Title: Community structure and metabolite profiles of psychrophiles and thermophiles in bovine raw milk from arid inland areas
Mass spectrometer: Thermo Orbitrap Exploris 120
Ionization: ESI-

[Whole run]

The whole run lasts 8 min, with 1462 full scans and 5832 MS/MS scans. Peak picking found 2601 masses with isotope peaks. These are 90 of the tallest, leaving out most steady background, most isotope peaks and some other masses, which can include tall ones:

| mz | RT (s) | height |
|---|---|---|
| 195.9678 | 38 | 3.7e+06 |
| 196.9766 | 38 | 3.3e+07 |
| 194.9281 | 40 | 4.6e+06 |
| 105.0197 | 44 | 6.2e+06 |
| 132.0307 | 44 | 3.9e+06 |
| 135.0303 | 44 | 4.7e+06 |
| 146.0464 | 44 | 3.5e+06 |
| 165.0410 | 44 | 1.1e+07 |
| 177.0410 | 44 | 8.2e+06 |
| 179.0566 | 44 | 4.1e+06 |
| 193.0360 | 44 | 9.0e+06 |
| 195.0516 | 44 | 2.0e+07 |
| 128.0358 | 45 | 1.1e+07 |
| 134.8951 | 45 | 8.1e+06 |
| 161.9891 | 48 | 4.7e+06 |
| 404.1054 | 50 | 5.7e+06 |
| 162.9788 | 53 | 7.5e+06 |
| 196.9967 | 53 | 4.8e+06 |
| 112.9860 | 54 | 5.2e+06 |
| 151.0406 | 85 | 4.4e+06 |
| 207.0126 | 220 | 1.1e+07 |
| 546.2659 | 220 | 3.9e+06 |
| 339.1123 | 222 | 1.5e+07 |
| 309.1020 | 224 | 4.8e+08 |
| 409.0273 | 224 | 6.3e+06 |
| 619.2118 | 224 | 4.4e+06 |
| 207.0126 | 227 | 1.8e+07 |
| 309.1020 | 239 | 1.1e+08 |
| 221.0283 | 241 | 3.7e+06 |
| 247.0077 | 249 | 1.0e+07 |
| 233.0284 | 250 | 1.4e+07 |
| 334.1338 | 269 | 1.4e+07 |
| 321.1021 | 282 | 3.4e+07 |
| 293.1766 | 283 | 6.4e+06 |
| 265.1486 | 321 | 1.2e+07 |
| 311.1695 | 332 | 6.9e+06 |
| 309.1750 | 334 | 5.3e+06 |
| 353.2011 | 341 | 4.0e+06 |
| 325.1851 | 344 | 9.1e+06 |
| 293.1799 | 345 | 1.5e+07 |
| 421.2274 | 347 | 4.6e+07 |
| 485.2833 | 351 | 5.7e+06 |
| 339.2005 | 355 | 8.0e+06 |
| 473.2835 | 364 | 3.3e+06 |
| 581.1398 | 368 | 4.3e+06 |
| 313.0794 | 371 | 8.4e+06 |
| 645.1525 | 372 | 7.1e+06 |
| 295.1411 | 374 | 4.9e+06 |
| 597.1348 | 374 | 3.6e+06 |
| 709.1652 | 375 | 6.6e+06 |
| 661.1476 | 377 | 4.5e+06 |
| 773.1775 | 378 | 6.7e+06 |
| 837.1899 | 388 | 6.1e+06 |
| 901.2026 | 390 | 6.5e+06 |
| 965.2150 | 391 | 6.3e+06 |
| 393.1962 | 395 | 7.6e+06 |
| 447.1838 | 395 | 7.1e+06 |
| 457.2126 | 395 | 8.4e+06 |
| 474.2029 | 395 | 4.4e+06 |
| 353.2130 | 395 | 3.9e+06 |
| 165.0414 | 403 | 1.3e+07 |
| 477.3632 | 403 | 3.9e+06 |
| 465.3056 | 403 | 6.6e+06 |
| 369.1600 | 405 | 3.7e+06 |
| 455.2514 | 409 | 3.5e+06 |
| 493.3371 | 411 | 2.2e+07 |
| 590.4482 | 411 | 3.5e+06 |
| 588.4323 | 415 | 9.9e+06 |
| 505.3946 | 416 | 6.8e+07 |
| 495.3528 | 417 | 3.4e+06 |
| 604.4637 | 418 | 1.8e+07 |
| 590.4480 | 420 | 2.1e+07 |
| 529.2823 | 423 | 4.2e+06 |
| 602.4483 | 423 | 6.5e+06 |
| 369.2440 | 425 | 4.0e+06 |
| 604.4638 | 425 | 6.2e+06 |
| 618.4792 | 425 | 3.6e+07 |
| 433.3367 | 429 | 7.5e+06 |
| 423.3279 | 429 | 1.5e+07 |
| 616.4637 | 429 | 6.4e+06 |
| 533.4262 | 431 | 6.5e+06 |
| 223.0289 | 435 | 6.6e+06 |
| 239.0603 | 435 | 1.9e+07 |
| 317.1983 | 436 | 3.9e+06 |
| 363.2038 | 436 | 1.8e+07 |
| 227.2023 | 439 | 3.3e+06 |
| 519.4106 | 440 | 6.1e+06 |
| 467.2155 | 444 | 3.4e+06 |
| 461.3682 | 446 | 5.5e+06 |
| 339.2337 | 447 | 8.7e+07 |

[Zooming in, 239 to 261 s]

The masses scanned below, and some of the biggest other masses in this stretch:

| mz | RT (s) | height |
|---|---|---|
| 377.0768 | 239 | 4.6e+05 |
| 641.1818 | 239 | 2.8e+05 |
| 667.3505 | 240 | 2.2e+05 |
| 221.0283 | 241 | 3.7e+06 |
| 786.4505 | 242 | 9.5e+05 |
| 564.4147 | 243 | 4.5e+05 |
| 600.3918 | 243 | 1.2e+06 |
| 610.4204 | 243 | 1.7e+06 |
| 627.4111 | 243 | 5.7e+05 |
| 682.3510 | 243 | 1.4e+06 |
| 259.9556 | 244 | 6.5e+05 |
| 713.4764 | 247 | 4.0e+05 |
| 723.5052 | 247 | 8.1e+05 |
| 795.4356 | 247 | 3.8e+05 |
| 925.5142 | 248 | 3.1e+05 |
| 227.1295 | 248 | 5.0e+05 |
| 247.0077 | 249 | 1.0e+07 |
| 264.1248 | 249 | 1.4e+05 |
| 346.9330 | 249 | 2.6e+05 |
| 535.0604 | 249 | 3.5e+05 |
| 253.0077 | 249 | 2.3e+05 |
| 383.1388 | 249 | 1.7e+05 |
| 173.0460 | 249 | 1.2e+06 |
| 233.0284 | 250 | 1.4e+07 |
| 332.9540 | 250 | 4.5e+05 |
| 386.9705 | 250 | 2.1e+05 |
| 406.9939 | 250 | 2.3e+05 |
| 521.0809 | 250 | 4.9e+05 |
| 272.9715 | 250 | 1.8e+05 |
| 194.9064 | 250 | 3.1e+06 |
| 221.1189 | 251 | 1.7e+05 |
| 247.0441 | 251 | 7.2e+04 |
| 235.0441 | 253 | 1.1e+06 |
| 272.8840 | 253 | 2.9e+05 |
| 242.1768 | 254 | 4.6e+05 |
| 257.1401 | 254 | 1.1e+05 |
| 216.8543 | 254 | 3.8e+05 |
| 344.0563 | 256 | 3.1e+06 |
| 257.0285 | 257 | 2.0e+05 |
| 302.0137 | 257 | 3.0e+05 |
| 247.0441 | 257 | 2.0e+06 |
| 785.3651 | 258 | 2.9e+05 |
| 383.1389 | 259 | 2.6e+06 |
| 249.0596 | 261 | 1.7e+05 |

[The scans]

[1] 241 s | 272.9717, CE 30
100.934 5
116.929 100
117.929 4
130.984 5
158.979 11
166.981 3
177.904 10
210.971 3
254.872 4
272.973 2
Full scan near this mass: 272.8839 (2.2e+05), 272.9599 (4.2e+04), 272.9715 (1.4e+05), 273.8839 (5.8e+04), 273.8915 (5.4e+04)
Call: Reads as inorganic or metal-containing ion. The spectrum may be mixed.

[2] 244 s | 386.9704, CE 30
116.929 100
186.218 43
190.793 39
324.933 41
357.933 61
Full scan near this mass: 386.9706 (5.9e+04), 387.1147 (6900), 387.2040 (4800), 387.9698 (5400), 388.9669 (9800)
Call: Reads as inorganic or metal-containing ion.

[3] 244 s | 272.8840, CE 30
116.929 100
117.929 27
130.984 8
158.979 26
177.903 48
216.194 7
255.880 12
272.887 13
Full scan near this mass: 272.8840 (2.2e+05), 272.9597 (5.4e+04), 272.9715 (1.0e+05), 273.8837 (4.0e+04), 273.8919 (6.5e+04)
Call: Reads as inorganic or metal-containing ion.

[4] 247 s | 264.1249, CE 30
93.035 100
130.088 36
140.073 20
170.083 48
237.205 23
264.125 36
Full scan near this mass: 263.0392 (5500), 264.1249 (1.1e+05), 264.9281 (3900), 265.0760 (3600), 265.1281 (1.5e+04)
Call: Composition C14H18NO4-; not identified further.
Fragment ions: 264.125 C14H18NO4- (precursor); 170.083 C8H12NO3- loss of C6H6O; 140.073 C7H10NO2- loss of C7H8O2; 130.088 C6H12NO2- loss of C8H6O2; 93.035 C6H5O- loss of C8H13NO3

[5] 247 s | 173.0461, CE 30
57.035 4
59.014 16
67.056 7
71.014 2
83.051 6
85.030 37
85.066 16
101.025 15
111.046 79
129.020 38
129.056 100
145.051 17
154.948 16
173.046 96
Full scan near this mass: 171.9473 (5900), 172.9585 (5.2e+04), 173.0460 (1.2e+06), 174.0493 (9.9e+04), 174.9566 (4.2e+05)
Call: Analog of 3-Hydroxyglutaric acid (O=C(O)CC(O)CC(=O)O); mass difference +26.0157, +C2H2. That gives C7H10O5 ([M-H]-). The formula is firmer than the structure.
Fragment ions: 173.046 C7H9O5- (precursor); 129.056 C6H9O3- loss of CO2; 129.020 C5H5O4- loss of C2H4O; 111.046 C6H7O2- loss of CH2O3; 101.025 C4H5O3- loss of C3H4O2; 85.030 C4H5O2- loss of C3H4O3; 83.051 C5H7O- loss of C2H2O4; 71.014 C3H3O2- loss of C4H6O3; 67.056 C5H7- loss of C2H2O5; 59.014 C2H3O2- loss of C5H6O3; 57.035 C3H5O- loss of C4H4O4

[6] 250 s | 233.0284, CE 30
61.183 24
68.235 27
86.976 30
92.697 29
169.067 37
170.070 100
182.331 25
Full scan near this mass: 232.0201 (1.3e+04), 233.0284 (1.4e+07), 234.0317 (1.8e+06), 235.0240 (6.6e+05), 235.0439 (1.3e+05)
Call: Best ion formula, uncertain: C12H9O3S-. Some main peaks are unassigned, so the spectrum may be mixed.

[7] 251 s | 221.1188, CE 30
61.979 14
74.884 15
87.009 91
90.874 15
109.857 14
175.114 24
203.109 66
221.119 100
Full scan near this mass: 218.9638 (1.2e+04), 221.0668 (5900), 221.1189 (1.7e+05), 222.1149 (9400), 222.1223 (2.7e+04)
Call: Composition C13H17O3-; not identified further.
Fragment ions: 221.119 C13H17O3- (precursor); 203.109 C13H15O2- loss of H2O; 175.114 C12H15O- loss of CH2O2; 87.009 C3H3O3- loss of C10H14

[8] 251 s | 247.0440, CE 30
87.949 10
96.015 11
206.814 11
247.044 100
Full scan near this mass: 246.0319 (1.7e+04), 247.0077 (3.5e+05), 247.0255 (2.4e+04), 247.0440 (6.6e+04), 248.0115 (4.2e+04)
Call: Composition C7H12NaO8-; not identified further. This ion alone may not settle the call. The spectrum may be mixed.

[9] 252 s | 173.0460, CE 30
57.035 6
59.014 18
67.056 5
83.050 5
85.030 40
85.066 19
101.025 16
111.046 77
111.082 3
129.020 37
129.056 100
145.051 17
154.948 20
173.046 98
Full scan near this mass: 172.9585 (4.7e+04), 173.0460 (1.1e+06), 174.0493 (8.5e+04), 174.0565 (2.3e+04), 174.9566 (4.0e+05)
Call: Composition C7H9O5-; not identified further.
Fragment ions: 173.046 C7H9O5- (precursor); 145.051 C6H9O4- loss of CO; 129.056 C6H9O3- loss of CO2; 129.020 C5H5O4- loss of C2H4O; 111.046 C6H7O2- loss of CH2O3; 101.025 C4H5O3- loss of C3H4O2; 85.066 C5H9O- loss of C2O4; 85.030 C4H5O2- loss of C3H4O3; 83.050 C5H7O- loss of C2H2O4; 67.056 C5H7- loss of C2H2O5; 59.014 C2H3O2- loss of C5H6O3; 57.035 C3H5O- loss of C4H4O4

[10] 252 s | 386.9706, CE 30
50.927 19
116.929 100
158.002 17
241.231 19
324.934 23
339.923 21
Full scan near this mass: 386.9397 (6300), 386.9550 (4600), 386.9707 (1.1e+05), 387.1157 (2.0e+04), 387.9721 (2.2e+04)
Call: Reads as inorganic or metal-containing ion.

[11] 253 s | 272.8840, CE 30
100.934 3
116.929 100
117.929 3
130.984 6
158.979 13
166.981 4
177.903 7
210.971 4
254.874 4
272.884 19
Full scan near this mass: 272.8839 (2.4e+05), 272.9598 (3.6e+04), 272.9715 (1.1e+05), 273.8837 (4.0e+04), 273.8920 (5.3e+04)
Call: Reads as inorganic or metal-containing ion.

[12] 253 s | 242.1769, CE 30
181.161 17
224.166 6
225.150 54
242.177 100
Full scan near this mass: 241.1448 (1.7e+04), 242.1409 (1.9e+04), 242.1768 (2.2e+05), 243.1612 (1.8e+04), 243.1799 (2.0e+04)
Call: C13H24NO3-; most likely C13H25NO3 as [M-H]-. No structure assigned. Likely class: Fatty Acyls.
Ranked candidates for C13H25NO3 [M-H]-: 0.17 13-amino-13-oxotridecanoic acid, NC(=O)CCCCCCCCCCCC(=O)O (in silico); 0.83 other
Fragment ions: 242.177 C13H24NO3- (precursor); 225.150 C13H21O3- loss of NH3; 224.166 C13H22NO2- loss of H2O; 181.161 C12H21O- loss of CH3NO2

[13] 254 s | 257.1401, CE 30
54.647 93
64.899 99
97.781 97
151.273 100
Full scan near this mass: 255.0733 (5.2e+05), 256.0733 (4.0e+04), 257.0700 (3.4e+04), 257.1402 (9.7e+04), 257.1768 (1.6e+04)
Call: Best ion formula, uncertain: C13H21O5-. This ion alone may not settle the call. Some main peaks are unassigned, so the spectrum may be mixed.

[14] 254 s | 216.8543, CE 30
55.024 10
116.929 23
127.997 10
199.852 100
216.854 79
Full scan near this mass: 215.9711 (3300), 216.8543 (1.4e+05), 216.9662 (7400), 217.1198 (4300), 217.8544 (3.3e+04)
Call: Reads as inorganic or metal-containing ion.

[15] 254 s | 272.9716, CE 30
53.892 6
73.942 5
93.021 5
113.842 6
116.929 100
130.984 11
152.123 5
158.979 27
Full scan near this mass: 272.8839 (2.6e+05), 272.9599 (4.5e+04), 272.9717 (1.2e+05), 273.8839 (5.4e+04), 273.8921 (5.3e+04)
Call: Reads as inorganic or metal-containing ion. The spectrum may be mixed.

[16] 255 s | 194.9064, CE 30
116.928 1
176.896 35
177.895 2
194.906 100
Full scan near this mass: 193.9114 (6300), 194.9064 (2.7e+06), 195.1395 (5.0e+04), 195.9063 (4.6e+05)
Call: Reads as inorganic or metal-containing ion.

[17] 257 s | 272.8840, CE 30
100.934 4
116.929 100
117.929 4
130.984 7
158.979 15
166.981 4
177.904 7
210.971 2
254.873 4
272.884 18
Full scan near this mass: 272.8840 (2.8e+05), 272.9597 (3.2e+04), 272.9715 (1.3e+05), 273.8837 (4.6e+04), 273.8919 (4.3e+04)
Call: Reads as inorganic or metal-containing ion.

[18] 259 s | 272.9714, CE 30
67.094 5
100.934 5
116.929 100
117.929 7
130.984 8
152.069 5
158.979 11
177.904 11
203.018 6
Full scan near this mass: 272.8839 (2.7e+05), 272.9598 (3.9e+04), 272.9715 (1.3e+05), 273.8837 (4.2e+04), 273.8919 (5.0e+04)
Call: Reads as inorganic or metal-containing ion. The spectrum may be mixed.

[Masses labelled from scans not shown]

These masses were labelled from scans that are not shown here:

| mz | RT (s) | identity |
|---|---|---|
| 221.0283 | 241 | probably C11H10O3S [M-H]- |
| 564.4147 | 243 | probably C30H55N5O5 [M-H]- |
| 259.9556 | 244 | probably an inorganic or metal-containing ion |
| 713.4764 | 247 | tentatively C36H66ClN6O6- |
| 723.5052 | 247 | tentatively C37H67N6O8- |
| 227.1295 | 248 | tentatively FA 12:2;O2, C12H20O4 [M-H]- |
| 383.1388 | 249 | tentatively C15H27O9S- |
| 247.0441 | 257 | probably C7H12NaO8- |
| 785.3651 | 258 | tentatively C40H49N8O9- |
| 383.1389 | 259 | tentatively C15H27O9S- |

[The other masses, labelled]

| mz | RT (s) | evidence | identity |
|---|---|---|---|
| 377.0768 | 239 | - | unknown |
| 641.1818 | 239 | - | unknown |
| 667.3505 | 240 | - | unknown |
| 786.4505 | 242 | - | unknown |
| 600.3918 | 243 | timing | probably [M+Cl]- of the molecule that gives 564.4147 (C30H55N5O5) |
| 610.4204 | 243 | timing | probably [M+HCOO]- of the molecule that gives 564.4147 (C30H55N5O5) |
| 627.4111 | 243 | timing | probably [M+NO3]- of the molecule that gives 564.4147 (C30H55N5O5) |
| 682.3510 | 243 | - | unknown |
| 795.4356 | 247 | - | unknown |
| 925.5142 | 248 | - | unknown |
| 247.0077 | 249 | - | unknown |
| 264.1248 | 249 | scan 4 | C14H18NO4- |
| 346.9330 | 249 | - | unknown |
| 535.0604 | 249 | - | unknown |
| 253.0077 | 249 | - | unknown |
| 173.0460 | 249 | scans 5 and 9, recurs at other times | probably C7H10O5 [M-H]- (perhaps background, or a peak's tail) |
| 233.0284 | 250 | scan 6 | tentatively C12H9O3S- (the spectrum may be mixed) |
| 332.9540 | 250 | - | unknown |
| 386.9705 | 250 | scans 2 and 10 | probably an inorganic or metal-containing ion |
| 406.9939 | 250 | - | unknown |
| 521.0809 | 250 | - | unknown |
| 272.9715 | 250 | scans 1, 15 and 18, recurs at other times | probably an inorganic or metal-containing ion (perhaps background, or a peak's tail) |
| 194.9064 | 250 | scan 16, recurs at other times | probably an inorganic or metal-containing ion (perhaps background, or a peak's tail) |
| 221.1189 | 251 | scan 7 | C13H17O3- |
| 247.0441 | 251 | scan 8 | probably C7H12NaO8- (the spectrum may be mixed) |
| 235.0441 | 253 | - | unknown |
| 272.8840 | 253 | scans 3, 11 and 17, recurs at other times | probably an inorganic or metal-containing ion (perhaps background, or a peak's tail) |
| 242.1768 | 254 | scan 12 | probably C13H25NO3 [M-H]- |
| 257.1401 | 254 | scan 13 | tentatively C13H21O5- (the spectrum may be mixed) |
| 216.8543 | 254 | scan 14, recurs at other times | probably an inorganic or metal-containing ion (perhaps background, or a peak's tail) |
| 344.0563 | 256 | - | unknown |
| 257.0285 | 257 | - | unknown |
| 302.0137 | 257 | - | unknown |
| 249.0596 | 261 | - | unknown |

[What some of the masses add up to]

- At 243 s, 4 masses probably come from one molecule, C30H55N5O5: 564.4147 [M-H]-, 610.4204 [M+HCOO]-, 600.3918 [M+Cl]- and 627.4111 [M+NO3]-.